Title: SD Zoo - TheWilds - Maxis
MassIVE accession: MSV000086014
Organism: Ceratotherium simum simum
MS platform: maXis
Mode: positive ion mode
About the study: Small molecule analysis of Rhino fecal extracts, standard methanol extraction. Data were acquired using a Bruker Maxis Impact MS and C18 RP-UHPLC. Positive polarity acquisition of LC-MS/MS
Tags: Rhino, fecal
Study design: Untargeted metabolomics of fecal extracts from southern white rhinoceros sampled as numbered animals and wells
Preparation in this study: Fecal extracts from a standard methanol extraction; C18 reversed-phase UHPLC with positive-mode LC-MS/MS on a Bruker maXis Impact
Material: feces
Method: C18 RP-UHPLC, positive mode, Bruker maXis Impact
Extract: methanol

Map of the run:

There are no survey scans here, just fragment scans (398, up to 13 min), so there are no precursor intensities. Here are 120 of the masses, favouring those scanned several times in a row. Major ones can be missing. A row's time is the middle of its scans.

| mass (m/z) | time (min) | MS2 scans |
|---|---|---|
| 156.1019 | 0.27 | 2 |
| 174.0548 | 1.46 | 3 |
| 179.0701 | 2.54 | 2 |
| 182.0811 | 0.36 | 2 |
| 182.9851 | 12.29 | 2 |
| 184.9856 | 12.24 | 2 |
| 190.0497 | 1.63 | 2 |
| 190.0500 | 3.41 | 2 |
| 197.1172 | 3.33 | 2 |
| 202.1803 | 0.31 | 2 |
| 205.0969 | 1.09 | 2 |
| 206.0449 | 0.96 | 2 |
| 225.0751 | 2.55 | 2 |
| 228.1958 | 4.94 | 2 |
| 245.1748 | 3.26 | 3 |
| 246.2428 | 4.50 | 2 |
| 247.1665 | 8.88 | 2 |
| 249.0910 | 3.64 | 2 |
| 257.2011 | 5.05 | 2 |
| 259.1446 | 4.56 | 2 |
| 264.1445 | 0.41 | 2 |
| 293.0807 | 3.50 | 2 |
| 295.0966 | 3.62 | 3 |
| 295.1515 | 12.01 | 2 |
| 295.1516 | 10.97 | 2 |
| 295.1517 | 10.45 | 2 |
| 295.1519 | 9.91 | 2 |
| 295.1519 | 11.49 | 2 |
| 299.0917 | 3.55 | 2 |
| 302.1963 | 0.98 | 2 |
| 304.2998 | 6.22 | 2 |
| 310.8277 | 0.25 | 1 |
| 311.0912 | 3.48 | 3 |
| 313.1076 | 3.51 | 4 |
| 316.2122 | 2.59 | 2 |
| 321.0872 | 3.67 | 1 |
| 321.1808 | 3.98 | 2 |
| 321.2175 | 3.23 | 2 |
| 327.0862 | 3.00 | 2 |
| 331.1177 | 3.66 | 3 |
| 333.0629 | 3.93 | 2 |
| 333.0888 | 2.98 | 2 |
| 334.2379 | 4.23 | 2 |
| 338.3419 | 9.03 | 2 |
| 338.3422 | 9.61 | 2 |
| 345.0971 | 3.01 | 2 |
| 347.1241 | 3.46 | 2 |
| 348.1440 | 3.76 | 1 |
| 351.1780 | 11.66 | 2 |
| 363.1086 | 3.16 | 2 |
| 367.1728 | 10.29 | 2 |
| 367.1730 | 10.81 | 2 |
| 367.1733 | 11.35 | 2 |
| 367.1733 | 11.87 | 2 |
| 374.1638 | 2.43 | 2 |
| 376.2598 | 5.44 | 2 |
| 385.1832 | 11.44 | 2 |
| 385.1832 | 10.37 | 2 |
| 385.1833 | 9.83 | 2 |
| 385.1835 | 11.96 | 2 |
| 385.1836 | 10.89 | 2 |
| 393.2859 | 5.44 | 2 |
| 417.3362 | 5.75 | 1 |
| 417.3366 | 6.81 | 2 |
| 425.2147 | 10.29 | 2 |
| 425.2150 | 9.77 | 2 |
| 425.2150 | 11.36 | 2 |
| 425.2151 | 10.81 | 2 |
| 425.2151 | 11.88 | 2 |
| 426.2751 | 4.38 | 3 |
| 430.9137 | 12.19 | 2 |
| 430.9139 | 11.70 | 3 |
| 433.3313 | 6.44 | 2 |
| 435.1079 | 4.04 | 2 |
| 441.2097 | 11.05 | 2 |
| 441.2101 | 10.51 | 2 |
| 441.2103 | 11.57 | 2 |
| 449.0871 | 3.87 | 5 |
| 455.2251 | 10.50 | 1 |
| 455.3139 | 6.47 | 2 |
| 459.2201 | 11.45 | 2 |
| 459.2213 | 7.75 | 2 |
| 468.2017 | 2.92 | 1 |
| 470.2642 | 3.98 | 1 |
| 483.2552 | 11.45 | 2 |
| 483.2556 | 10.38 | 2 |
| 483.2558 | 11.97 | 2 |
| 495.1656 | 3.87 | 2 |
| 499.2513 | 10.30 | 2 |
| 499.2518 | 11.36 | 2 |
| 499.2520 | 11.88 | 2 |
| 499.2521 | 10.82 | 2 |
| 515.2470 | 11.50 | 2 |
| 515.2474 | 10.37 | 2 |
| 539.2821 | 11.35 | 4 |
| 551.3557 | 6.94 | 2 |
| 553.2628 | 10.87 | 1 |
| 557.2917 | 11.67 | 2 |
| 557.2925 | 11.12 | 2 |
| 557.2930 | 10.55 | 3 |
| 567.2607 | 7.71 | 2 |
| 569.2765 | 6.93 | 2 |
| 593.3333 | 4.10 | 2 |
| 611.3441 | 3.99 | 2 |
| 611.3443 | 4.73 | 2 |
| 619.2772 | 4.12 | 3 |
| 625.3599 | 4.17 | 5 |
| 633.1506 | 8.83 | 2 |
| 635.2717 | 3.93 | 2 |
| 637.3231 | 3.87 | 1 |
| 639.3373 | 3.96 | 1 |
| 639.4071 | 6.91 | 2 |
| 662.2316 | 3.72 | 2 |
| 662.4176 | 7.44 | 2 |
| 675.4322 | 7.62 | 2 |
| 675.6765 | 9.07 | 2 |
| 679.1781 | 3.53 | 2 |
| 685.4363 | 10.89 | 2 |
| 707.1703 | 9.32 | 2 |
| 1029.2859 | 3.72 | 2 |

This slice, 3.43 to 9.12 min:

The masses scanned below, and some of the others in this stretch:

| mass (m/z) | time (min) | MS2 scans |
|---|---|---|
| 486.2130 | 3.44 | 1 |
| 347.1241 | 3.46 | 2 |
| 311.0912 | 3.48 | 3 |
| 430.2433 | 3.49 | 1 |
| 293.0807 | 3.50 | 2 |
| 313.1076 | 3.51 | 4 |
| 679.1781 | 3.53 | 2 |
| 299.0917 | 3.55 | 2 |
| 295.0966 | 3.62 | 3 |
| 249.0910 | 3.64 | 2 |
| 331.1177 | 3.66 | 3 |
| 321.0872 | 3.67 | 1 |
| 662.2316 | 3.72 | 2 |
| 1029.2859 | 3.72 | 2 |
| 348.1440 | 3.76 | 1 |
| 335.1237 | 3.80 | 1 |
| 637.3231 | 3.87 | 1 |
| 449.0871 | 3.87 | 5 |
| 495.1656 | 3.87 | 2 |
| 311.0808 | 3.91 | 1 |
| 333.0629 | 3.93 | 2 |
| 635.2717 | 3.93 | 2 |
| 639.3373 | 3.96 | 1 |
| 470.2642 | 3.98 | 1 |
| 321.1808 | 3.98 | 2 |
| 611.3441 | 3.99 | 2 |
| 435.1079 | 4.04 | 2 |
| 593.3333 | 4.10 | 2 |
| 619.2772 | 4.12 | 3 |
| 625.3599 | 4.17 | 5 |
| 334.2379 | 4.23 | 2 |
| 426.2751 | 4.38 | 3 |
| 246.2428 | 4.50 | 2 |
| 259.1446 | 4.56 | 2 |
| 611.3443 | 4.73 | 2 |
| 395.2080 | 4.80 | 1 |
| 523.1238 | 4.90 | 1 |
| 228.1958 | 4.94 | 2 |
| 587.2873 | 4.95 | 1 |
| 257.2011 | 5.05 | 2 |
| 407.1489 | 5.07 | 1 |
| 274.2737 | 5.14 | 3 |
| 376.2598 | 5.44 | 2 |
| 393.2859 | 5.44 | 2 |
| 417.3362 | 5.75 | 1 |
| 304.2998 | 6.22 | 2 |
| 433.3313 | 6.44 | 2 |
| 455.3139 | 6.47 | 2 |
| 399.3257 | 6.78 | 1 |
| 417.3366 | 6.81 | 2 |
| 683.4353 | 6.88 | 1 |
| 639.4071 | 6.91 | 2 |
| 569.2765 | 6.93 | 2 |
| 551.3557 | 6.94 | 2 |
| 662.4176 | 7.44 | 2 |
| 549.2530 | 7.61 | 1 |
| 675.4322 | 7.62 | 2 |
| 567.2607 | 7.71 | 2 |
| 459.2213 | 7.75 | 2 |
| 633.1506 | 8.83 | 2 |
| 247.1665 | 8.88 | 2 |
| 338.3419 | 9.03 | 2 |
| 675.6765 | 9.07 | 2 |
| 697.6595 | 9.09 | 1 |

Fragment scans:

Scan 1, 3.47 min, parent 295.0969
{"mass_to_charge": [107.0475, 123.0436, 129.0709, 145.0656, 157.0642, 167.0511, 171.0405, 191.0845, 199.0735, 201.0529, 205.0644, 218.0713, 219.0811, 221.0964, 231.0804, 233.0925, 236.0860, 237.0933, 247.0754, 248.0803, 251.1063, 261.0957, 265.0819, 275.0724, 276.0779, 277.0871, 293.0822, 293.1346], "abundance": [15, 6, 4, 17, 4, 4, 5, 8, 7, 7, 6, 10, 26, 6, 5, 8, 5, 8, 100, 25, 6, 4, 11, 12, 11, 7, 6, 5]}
Ion formula probably C18H15O4+. Another ion of the same compound would help confirm this.
Annotated peaks:
- 145.0656: C10H9O+
- 205.0644: C15H9O+ loss of C3H6O3
- 219.0811: C16H11O+ loss of C2H4O3
- 221.0964: C16H13O+ loss of C2H2O3
- 231.0804: C17H11O+ loss of CH2O2 + H2O
- 247.0754: C17H11O2+ loss of CH4O2
- 251.1063: C17H15O2+ loss of CO2
- 276.0779: C18H12O3+•
- 277.0871: C18H13O3+ loss of H2O

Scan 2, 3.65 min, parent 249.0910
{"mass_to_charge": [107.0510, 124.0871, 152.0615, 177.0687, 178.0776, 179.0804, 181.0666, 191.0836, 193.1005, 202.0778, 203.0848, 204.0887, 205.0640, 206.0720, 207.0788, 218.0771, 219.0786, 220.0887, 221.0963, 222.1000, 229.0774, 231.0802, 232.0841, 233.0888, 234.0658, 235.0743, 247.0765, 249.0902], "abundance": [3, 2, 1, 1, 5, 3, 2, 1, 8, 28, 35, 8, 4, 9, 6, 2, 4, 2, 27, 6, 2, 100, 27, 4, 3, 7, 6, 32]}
C17H13O2+; most likely C17H12O2 as [M+H]+. No structure assigned.
Annotated peaks:
- 193.1005: C15H13+ loss of C2O2
- 202.0778: C16H10+•
- 203.0848: C16H11+ loss of CH2O2
- 221.0963: C16H13O+ loss of CO
- 231.0802: C17H11O+ loss of H2O
- 249.0902: precursor
Possible structures for C17H12O2 [M+H]+ (probability):
- 3,3'-spirobi[indene]-4,4'-diol, Oc1cccc2c1C1(C=C2)C=Cc2cccc(O)c21 (8%)
- 10,12-dihydrobenzo[b]xanthen-9-one, O=C1C=Cc2cc3c(cc2C1)Cc1ccccc1O3 (6%)
- not listed (86%)

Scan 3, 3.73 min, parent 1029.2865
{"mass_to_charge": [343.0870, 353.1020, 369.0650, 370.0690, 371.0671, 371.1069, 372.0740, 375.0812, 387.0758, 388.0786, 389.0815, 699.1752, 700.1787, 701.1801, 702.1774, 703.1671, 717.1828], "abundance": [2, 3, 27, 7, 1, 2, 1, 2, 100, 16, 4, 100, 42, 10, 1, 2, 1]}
Ion formula probably C46H54NaO25+. Another ion of the same compound would help confirm this.
Annotated peaks:
- 369.0650: C10H18NaO13+

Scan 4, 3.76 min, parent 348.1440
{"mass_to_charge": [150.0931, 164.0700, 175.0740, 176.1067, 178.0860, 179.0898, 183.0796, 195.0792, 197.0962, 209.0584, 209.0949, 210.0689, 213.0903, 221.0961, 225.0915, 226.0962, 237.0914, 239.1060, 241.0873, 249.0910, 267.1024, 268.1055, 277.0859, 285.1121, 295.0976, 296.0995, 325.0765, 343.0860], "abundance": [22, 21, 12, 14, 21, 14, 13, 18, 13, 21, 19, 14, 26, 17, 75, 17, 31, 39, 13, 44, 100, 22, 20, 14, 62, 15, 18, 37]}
The ion is C18H22NO6+.
Annotated peaks:
- 164.0700: C9H10NO2+
- 176.1067: C11H14NO+
- 178.0860: C10H12NO2+
- 197.0962: C14H13O+
- 213.0903: C14H13O2+
- 221.0961: C16H13O+
- 225.0915: C15H13O2+
- 237.0914: C16H13O2+
- 239.1060: C16H15O2+
- 241.0873: C15H13O3+
- 249.0910: C17H13O2+
- 267.1024: C17H15O3+
- 277.0859: C18H13O3+
- 285.1121: C17H17O4+ loss of CH5NO2
- 295.0976: C18H15O4+ loss of 2 H2O + NH3

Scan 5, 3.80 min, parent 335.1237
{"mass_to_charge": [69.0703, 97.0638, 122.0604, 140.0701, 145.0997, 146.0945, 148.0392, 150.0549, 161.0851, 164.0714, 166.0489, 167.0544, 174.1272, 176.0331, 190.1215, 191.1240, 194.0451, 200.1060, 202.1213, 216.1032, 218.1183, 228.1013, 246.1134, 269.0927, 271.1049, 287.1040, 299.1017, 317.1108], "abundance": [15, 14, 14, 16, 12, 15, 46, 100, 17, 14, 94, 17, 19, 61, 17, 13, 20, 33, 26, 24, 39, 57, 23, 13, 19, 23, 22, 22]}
The ion is C16H19N2O6+.
Annotated peaks:
- 69.0703: C5H9+
- 122.0604: C7H8NO+
- 140.0701: C7H10NO2+
- 148.0392: C8H6NO2+
- 150.0549: C8H8NO2+
- 164.0714: C9H10NO2+
- 174.1272: C12H16N+
- 194.0451: C9H8NO4+
- 216.1032: C13H14NO2+
- 218.1183: C13H16NO2+
- 228.1013: C14H14NO2+
- 246.1134: C14H16NO3+ loss of C2H3NO3
- 269.0927: C15H13N2O3+
- 271.1049: C12H17NO6+•
- 287.1040: C15H15N2O4+ loss of CH4O2
- 299.1017: C16H15N2O4+ loss of 2 H2O

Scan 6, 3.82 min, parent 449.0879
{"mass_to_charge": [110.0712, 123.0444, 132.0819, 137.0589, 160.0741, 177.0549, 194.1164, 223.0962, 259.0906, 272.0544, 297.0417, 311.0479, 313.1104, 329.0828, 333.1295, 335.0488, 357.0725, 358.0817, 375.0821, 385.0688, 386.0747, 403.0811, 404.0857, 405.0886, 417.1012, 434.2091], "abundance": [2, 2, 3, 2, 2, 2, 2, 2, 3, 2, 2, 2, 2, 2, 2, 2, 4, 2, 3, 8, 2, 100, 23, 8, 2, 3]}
Ion formula probably C24H17O9+. A better scan would help confirm this.
Annotated peaks:
- 403.0811: C23H15O7+ loss of CH2O2

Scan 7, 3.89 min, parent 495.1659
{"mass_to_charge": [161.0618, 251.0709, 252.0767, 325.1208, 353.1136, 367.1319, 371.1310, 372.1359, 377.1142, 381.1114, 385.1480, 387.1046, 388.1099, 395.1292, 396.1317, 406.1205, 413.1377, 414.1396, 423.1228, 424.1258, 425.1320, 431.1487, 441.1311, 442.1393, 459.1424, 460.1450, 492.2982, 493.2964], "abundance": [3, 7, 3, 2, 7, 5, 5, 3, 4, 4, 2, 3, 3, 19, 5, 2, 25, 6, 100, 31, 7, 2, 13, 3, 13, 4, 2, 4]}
Ion formula probably C27H27O9+. Another ion of the same compound would help confirm this.
Annotated peaks:
- 251.0709: C16H11O3+
- 367.1319: C25H19O3+
- 381.1114: C25H17O4+
- 395.1292: C26H19O4+
- 413.1377: C26H21O5+
- 423.1228: C27H19O5+
- 459.1424: C27H23O7+ loss of 2 H2O

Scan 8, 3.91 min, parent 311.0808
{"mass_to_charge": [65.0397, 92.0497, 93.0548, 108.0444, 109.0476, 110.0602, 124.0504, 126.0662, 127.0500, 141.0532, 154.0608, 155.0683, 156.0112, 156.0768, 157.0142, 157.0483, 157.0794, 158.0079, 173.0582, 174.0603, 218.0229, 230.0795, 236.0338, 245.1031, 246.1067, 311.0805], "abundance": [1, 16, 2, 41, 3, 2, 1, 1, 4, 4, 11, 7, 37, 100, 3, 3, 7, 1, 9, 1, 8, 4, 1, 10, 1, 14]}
Likely Sulfadimethoxine, COc1cc(NS(=O)(=O)c2ccc(N)cc2)nc(OC)n1 (C12H14N4O4S, [M+H]+). Likely class: Benzene and substituted derivatives.
Annotated peaks:
- 92.0497: C6H6N+ (piece *c1ccc(N)cc1)
- 108.0444: C6H6NO+
- 127.0500: C5H7N2O2+
- 154.0608: C6H8N3O2+ (piece *Nc1cc(OC)nc(OC)n1)
- 156.0112: C6H6NO2S+ (piece *S(=O)(=O)c1ccc(N)cc1)
- 156.0768: C6H10N3O2+ (piece *Nc1cc(OC)nc(OC)n1)
- 218.0229: C6H8N3O4S+ (piece *S(=O)(=O)Nc1cc(OC)nc(OC)n1)
- 245.1031: C12H13N4O2+ loss of H2O2S
- 311.0805: precursor
Possible structures for C12H14N4O4S [M+H]+ (probability):
- Sulfadimethoxine, COc1cc(NS(=O)(=O)c2ccc(N)cc2)nc(OC)n1 (79%)
- sulphamoprine, COc1cc(OC)nc(NS(=O)(=O)c2ccc(N)cc2)n1 (9%)
- Sulfadoxine, COc1ncnc(NS(=O)(=O)c2ccc(N)cc2)c1OC (5%)
- not listed (7%)

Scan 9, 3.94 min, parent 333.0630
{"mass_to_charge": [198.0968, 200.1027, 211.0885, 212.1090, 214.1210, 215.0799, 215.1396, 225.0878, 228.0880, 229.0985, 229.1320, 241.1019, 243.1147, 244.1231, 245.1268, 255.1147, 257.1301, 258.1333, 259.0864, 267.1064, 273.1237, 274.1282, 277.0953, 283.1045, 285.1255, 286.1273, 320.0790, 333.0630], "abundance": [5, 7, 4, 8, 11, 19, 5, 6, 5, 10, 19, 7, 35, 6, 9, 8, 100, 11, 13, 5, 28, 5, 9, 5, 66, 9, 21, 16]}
Comes out with scan 8, and the two masses fit one molecule, C12H14N4O4S, as [M+H]+ there and [M+Na]+ here. So this ion is probably C12H14N4NaO4S+.

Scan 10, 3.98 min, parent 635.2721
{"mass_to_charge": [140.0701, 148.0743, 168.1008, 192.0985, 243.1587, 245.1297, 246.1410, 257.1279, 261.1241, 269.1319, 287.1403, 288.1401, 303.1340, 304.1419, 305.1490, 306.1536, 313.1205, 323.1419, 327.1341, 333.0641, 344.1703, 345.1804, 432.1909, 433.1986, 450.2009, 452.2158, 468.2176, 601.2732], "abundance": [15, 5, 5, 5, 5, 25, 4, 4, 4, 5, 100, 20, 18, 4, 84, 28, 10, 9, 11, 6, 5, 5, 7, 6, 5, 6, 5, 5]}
C33H39N4O9+; most likely C33H38N4O9 as [M+H]+. No structure assigned.
Annotated peaks:
- 140.0701: C7H10NO2+
- 192.0985: C6H14N3O4+
- 243.1587: C13H23O4+
- 245.1297: C14H17N2O2+
- 257.1279: C15H17N2O2+
- 261.1241: C14H17N2O3+
- 269.1319: C21H17+
- 287.1403: C16H19N2O3+
- 288.1401: C8H22N3O8+
- 303.1340: C16H19N2O4+
- 305.1490: C16H21N2O4+
- 327.1341: C18H19N2O4+
- 344.1703: C16H26NO7+
- 345.1804: C19H25N2O4+
- 432.1909: C25H26N3O4+
- 433.1986: C22H29N2O7+
- 468.2176: C30H30NO4+

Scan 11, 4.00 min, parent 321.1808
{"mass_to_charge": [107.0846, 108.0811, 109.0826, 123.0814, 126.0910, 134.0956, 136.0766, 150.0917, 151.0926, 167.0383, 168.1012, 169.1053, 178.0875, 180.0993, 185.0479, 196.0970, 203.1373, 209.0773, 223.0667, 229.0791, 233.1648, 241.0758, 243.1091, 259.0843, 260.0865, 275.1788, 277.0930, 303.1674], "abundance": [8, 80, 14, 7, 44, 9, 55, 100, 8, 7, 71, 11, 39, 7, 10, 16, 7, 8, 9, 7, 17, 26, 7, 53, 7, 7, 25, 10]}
C17H25N2O4+; most likely C17H24N2O4 as [M+H]+. No structure assigned. A better scan would help confirm this.
Annotated peaks:
- 108.0811: C7H10N+
- 123.0814: C8H11O+
- 126.0910: C7H12NO+
- 134.0956: C9H12N+
- 136.0766: C8H10NO+
- 150.0917: C9H12NO+
- 168.1012: C9H14NO2+
- 196.0970: C10H14NO3+
- 233.1648: C14H21N2O+ loss of C3H4O3

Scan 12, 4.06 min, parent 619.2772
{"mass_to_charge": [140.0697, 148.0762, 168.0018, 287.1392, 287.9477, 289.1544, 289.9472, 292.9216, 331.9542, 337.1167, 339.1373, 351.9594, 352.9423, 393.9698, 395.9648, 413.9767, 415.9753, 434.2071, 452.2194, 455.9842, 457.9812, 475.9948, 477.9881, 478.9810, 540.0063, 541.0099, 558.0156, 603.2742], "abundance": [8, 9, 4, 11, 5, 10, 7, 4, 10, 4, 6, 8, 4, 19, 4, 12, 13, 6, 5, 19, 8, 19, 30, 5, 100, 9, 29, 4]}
Ion formula probably C33H39N4O8+. A better scan would help confirm this. Some main peaks are unassigned, so the spectrum may be mixed.

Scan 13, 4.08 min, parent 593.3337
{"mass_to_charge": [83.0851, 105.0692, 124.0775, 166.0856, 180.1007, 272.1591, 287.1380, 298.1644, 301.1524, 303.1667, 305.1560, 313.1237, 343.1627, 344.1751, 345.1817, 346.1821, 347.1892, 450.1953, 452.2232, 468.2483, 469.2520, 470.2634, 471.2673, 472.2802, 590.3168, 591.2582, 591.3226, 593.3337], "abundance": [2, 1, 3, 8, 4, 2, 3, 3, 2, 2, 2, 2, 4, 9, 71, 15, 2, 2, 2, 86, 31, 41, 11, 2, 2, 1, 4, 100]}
[M+H]+ of C33H44N4O6; best candidate, uncertain: Urobilinogen, CCC1=C(C)C(Cc2[nH]c(Cc3[nH]c(CC4NC(=O)C(C)=C4CC)c(C)c3CCC(=O)O)c(CCC(=O)O)c2C)NC1=O. Likely class: Tetrapyrroles and derivatives.
Annotated peaks:
- 166.0856: C9H12NO2+
- 343.1627: C14H23N4O6+
- 344.1751: C22H22N3O+
- 345.1817: C19H25N2O4+
- 468.2483: C26H34N3O5+
- 470.2634: C26H36N3O5+
- 593.3337: precursor
Possible structures for C33H44N4O6 [M+H]+ (probability):
- Urobilinogen, CCC1=C(C)C(Cc2[nH]c(Cc3[nH]c(CC4NC(=O)C(C)=C4CC)c(C)c3CCC(=O)O)c(CCC(=O)O)c2C)NC1=O (59%)
- CCC=C(C)C(Cc1[nH]c(C=C2N=C(CC3NC(=O)C(C)=C3CC)C(C)=C2CCC(=O)O)c(CCC(=O)O)c1C)NC=O (4%)
- CCC1=C(C)C(Cc2[nH]c(Cc3[nH]c(CC4NC(=O)C(CC)=C4C)c(C)c3CCC(=O)O)c(CCC(=O)O)c2C)NC1=O (4%)
- not listed (33%)

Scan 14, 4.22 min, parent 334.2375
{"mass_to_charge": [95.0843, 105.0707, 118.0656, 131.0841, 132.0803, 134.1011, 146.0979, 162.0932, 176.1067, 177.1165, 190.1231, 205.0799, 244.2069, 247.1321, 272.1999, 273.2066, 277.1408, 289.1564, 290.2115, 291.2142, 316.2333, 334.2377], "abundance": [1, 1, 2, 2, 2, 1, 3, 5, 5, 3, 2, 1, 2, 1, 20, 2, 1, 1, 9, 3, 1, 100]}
C20H32NO3+; most likely C20H31NO3 as [M+H]+. No structure assigned.
Annotated peaks:
- 105.0707: C8H9+
- 118.0656: C8H8N+
- 132.0803: C9H10N+
- 176.1067: C11H14NO+
- 190.1231: C12H16NO+
- 244.2069: C17H26N+ loss of C3H6O3
- 247.1321: C15H19O3+ loss of C5H13N
- 272.1999: C18H26NO+ loss of C2H6O2
- 290.2115: C18H28NO2+ loss of C2H4O
- 334.2377: precursor

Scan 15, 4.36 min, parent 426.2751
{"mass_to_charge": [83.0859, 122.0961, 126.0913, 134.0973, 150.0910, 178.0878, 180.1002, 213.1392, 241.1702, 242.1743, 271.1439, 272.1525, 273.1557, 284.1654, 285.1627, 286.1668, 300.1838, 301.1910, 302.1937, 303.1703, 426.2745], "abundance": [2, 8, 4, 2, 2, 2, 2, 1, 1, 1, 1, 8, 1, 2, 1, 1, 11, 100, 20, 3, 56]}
Ion formula probably C25H36N3O3+.
Annotated peaks:
- 122.0961: C8H12N+
- 300.1838: C18H24N2O2+•
- 301.1910: C18H25N2O2+
- 426.2745: precursor

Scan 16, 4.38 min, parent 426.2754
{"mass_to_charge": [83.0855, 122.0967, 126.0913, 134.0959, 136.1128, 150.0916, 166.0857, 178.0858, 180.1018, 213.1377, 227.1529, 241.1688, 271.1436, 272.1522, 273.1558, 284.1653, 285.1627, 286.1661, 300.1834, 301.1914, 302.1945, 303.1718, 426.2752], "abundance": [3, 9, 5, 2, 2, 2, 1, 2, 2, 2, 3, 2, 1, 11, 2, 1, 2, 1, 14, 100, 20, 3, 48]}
Ion formula probably C25H36N3O3+.
Annotated peaks:
- 122.0967: C8H12N+
- 126.0913: C7H12NO+
- 272.1522: C16H20N2O2+•
- 300.1834: C18H24N2O2+•
- 301.1914: C18H25N2O2+
- 426.2752: precursor

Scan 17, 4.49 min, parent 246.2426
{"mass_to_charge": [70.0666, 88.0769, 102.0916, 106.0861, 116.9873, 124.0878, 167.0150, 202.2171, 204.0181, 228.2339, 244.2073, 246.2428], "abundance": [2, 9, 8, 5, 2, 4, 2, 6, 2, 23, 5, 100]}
The ion is C14H32NO2+. A better scan would help confirm this.

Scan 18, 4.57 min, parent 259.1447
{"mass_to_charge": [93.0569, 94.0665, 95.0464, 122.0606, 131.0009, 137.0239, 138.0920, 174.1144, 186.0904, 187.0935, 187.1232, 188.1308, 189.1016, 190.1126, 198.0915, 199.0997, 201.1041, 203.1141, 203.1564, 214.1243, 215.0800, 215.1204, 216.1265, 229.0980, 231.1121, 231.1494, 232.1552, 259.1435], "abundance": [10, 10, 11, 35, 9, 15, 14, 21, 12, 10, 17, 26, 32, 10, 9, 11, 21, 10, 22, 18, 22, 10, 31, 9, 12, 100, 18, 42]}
Ion formula probably C15H19N2O2+. A better scan would help confirm this.
Annotated peaks:
- 122.0606: C7H8NO+
- 138.0920: C8H12NO+
- 174.1144: C11H14N2+•
- 187.1232: C12H15N2+ loss of C3H4O2
- 188.1308: C12H16N2+•
- 189.1016: C11H13N2O+ loss of C4H6O
- 198.0915: C13H12NO+ loss of C2H7NO
- 199.0997: C13H13NO+•
- 216.1265: C13H16N2O+•
- 229.0980: C13H13N2O2+ loss of C2H6
- 231.1121: C13H15N2O2+ loss of C2H4
- 231.1494: C14H19N2O+ loss of CO
- 259.1435: precursor

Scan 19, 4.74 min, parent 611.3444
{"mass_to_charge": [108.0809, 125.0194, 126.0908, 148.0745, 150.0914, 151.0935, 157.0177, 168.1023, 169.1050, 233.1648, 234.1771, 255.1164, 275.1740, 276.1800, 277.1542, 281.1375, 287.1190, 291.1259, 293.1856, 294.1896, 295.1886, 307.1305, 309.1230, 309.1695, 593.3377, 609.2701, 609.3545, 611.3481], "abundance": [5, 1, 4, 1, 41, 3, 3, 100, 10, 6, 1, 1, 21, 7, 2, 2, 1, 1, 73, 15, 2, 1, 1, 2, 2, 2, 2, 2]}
Ion formula probably C33H47N4O7+. Likely class: Tetrapyrroles and derivatives. A better scan would help confirm this.
Annotated peaks:
- 108.0809: C7H10N+
- 150.0914: C9H12NO+
- 168.1023: C9H14NO2+
- 233.1648: C14H21N2O+
- 293.1856: C16H25N2O3+
- 611.3481: precursor

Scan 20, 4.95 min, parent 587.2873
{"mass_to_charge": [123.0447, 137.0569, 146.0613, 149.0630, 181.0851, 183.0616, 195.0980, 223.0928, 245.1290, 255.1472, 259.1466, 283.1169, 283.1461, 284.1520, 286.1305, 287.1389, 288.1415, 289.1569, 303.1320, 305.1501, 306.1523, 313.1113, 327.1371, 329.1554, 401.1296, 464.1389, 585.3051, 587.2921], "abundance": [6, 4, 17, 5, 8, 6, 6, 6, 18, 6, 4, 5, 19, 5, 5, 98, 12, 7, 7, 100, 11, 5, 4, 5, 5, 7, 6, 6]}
C33H39N4O6+; most likely C33H38N4O6 as [M+H]+. No structure assigned. Likely class: Tetrapyrroles and derivatives.
Annotated peaks:
- 183.0616: C4H11N2O6+
- 195.0980: C6H15N2O5+
- 223.0928: C7H15N2O6+
- 245.1290: C14H17N2O2+
- 283.1169: C14H19O6+
- 287.1389: C16H19N2O3+
- 305.1501: C16H21N2O4+
- 329.1554: C23H21O2+
- 587.2921: precursor
Possible structures for C33H38N4O6 [M+H]+ (probability):
- CC=C1C(=Cc2[nH]c(C=c3[nH]c(=CC4=NC(=O)C(CC)=C4C)c(C)c3CCC(=O)O)c(CCC(=O)O)c2C)N=C(O)C1C (11%)
- not listed (89%)

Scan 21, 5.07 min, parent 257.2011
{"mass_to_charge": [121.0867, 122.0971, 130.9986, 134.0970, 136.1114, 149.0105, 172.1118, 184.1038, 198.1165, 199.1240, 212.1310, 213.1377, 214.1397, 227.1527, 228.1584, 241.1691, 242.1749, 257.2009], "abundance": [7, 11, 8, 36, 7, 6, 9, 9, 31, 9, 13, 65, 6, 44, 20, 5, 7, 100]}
Low-mass fragments fit 172.1118 C12H14N+, 134.0970 C9H12N+, 122.0971 C8H12N+.

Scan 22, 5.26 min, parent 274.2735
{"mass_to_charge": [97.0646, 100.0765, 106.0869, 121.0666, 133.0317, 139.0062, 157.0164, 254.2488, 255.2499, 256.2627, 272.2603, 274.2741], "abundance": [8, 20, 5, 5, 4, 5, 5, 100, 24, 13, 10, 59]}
The ion is C16H36NO2+.

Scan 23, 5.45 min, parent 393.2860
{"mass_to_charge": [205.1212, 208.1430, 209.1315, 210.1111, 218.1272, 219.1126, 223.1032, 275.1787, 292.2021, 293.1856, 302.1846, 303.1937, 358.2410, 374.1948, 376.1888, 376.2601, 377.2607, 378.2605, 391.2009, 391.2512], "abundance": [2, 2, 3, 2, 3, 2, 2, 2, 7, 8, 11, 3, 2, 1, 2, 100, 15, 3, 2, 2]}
[M+NH4]+ of C21H33N3O3; best candidate, uncertain: CC(C)(C)C(=O)Nc1cc(NC(=O)C(C)(C)C)cc(NC(=O)C(C)(C)C)c1.
Annotated peaks:
- 292.2021: C16H26N3O2+
- 293.1856: C16H25N2O3+
- 376.2601: C21H34N3O3+ loss of NH3
Possible structures for C21H33N3O3 [M+NH4]+ (probability):
- CC(C)(C)C(=O)Nc1cc(NC(=O)C(C)(C)C)cc(NC(=O)C(C)(C)C)c1 (66%)
- N-[3,5-bis(2-methylbutanoylamino)phenyl]-2-methylbutanamide, CCC(C)C(=O)Nc1cc(NC(=O)C(C)CC)cc(NC(=O)C(C)CC)c1 (5%)
- not listed (29%)

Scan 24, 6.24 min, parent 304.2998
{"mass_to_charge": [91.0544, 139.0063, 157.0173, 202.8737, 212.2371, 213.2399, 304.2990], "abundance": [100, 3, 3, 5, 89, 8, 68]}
The ion is C21H38N+. Likely class: Benzene and substituted derivatives.
Annotated peaks:
- 91.0544: C7H7+
- 212.2371: C14H30N+ loss of C7H8
- 304.2990: precursor

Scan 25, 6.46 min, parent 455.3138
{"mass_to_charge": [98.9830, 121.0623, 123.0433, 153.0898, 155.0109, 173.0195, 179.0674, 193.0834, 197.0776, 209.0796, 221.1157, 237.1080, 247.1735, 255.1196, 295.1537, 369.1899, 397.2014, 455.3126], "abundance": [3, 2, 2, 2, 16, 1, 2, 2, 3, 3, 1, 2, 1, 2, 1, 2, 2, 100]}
Ion formula probably C27H44NaO4+. A better scan would help confirm this.
Annotated peaks:
- 121.0623: C6H10NaO+
- 179.0674: C8H12NaO3+
- 193.0834: C9H14NaO3+
- 209.0796: C9H14NaO4+
- 221.1157: C11H18NaO3+
- 455.3126: precursor
Possible structures for C27H44O4 [M+Na]+ (probability):
- Calcitetrol, C=C1C(=CC=C2CCCC3(C)C2CCC3C(C)CCC(O)C(C)(C)O)CC(O)CC1O (14%)
- not listed (86%)

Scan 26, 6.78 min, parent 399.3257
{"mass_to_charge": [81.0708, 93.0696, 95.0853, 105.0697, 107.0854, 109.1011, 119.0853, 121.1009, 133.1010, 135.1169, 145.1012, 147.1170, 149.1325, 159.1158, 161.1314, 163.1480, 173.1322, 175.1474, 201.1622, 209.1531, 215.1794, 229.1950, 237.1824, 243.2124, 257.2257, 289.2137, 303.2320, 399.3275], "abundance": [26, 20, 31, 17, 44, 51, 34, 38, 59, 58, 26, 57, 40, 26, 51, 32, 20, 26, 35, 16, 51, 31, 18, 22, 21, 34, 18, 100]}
The ion is C27H43O2+. Likely class: Steroids and steroid derivatives.
Annotated peaks:
- 81.0708: C6H9+
- 93.0696: C7H9+
- 95.0853: C7H11+
- 105.0697: C8H9+
- 107.0854: C8H11+
- 109.1011: C8H13+
- 119.0853: C9H11+
- 121.1009: C9H13+
- 133.1010: C10H13+
- 135.1169: C10H15+
- 145.1012: C11H13+
- 147.1170: C11H15+
- 149.1325: C11H17+
- 163.1480: C12H19+
- 173.1322: C13H17+
- 175.1474: C13H19+
- 209.1531: C13H21O2+
- 215.1794: C16H23+
- 229.1950: C17H25+
- 257.2257: C19H29+
- 303.2320: C20H31O2+ loss of C7H12
- 399.3275: precursor

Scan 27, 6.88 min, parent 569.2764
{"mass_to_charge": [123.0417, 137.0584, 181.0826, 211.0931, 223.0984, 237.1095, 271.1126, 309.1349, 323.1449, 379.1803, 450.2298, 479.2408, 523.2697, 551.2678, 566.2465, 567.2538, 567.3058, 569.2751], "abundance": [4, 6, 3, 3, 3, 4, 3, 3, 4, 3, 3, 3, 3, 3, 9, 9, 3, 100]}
Ion formula probably C33H37N4O5+. A better scan would help confirm this.
Annotated peaks:
- 137.0584: C6H7N3O+•
- 181.0826: C5H13N2O5+
- 223.0984: C13H11N4+
- 271.1126: C20H15O+
- 309.1349: C17H17N4O2+
- 323.1449: C24H19O+
- 379.1803: C26H23N2O+
- 450.2298: C27H32NO5+
- 479.2408: C27H33N3O5+•
- 523.2697: C32H35N4O3+ loss of CH2O2
- 551.2678: C33H35N4O4+ loss of H2O
- 569.2751: precursor
Possible structures for C33H36N4O5 [M+H]+ (probability):
- C=CC1C2=Cc3[nH]c(c(CCC(=O)O)c3C)C=c3[nH]c(c(C)c3CCC(=O)O)=Cc3[nH]c(c(=CO)c3C)=CC(=C1C)N2 (18%)
- CCC1(C)C(=O)c2cc3[nH]c(cc4nc(c5c6[nH]c(cc1n2)c(C)c6C(=O)C5)C(CCC(=O)OC)C4C)c(C)c3CO (3%)
- not listed (79%)

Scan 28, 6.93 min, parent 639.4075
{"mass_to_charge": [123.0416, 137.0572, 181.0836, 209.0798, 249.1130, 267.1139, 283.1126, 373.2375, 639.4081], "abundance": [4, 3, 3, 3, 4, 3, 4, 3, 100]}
[M+Na]+ of C33H60O10; best candidate, uncertain: Nonoxynol-9, CCCCCCCCCc1ccc(OCCOCCOCCOCCOCCOCCOCCOCCOCCO)cc1.
Annotated peaks:
- 137.0572: C6H10NaO2+
- 181.0836: C8H14NaO3+
- 249.1130: C14H17O4+
- 639.4081: precursor
Possible structures for C33H60O10 [M+Na]+ (probability):
- Nonoxynol-9, CCCCCCCCCc1ccc(OCCOCCOCCOCCOCCOCCOCCOCCOCCO)cc1 (56%)
- not listed (44%)

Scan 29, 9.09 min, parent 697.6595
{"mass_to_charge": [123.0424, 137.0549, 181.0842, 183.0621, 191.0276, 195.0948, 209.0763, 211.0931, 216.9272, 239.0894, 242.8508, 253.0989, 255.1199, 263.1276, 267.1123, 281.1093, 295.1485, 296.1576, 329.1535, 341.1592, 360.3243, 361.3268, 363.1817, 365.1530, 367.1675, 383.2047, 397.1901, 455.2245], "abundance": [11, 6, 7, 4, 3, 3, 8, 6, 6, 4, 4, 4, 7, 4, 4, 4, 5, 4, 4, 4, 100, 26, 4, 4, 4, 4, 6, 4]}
The ion is C44H86N2NaO2+. Another ion of the same compound would help confirm this.
Annotated peaks:
- 360.3243: C22H43NNaO+

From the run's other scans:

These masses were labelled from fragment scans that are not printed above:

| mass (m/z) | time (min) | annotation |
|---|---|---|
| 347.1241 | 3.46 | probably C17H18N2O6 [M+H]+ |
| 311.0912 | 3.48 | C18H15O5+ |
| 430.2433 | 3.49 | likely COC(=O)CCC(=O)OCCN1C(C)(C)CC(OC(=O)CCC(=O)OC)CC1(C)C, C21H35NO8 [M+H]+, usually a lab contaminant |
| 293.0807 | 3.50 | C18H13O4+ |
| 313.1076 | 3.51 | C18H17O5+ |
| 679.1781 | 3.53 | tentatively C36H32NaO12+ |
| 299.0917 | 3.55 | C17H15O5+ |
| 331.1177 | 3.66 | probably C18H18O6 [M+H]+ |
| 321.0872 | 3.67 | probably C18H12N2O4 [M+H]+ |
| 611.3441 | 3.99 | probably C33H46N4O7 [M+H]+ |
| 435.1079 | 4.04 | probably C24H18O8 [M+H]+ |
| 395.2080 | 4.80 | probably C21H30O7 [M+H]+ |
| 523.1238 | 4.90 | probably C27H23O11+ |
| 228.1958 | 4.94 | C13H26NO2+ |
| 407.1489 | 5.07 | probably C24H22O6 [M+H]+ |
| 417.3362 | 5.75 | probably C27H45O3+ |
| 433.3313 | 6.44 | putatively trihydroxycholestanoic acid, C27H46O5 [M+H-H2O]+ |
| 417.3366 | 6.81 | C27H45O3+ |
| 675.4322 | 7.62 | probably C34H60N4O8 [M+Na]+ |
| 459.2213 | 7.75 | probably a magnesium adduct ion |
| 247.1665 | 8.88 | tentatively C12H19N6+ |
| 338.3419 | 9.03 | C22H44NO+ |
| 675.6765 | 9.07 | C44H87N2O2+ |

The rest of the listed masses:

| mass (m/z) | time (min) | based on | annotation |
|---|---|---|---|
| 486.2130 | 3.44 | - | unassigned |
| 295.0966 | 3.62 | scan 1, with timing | probably [M+H-2H2O]+ of the molecule that gives 331.1177 (C18H18O6) |
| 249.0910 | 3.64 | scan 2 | probably C17H12O2 [M+H]+ |
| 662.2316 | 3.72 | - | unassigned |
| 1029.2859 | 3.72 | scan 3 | tentatively C46H54NaO25+ |
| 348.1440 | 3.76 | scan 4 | C18H22NO6+ |
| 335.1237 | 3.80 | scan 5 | C16H19N2O6+ |
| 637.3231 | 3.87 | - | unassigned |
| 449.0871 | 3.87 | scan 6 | tentatively C24H17O9+ |
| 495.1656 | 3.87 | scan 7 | tentatively C27H27O9+ |
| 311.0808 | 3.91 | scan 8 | likely Sulfadimethoxine, C12H14N4O4S [M+H]+, often an added standard |
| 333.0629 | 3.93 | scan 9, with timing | probably [M+Na]+ of the molecule that gives 311.0808 (likely Sulfadimethoxine), often an added standard |
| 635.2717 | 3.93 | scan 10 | probably C33H38N4O9 [M+H]+ |
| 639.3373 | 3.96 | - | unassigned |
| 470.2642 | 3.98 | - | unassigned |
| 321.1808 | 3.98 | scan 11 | probably C17H24N2O4 [M+H]+ |
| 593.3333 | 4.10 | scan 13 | tentatively Urobilinogen, C33H44N4O6 [M+H]+ |
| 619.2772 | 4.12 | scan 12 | tentatively C33H39N4O8+ (the spectrum may be mixed) |
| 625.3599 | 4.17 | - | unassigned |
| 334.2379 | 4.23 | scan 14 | probably C20H31NO3 [M+H]+ |
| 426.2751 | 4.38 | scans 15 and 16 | tentatively C25H36N3O3+ |
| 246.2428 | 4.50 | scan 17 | probably C14H32NO2+ |
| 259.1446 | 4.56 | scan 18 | tentatively C15H19N2O2+ |
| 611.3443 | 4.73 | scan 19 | tentatively C33H47N4O7+ |
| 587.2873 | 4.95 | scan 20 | probably C33H38N4O6 [M+H]+ |
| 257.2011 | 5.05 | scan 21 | unassigned |
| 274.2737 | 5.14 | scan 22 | probably C16H36NO2+ |
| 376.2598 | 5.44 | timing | probably [M+H]+ of the molecule that gives 393.2859 (C21H33N3O3), usually a lab contaminant |
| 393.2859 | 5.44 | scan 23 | tentatively CC(C)(C)C(=O)Nc1cc(NC(=O)C(C)(C)C)cc(NC(=O)C(C)(C)C)c1, C21H33N3O3 [M+NH4]+, usually a lab contaminant |
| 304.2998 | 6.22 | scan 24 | C21H38N+ |
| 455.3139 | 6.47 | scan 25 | tentatively C27H44NaO4+ |
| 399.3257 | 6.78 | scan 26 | C27H43O2+ |
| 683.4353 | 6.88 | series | probably a PEG-type polymer or detergent, in a series 44.026 Da apart in neutral mass |
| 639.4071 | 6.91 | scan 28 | tentatively Nonoxynol-9, C33H60O10 [M+Na]+, usually a lab contaminant |
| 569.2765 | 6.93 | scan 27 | tentatively C33H37N4O5+ |
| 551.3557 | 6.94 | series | probably a PEG-type polymer or detergent, in a series 44.026 Da apart in neutral mass |
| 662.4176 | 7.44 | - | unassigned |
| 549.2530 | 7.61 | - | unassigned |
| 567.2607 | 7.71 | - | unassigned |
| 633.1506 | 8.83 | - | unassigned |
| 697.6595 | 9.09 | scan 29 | probably C44H86N2NaO2+ |

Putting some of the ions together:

- At 3.66 min, 2 masses probably come from one molecule, C18H18O6: 331.1177 [M+H]+ and 295.0966 [M+H-2H2O]+.
- At 3.91 min, 2 masses probably come from one molecule, likely Sulfadimethoxine (C12H14N4O4S), often an added standard: 311.0808 [M+H]+ and 333.0629 [M+Na]+.
- At 5.44 min, 2 masses probably come from one molecule, tentatively CC(C)(C)C(=O)Nc1cc(NC(=O)C(C)(C)C)cc(NC(=O)C(C)(C)C)c1 (C21H33N3O3), usually a lab contaminant: 393.2859 [M+NH4]+ and 376.2598 [M+H]+.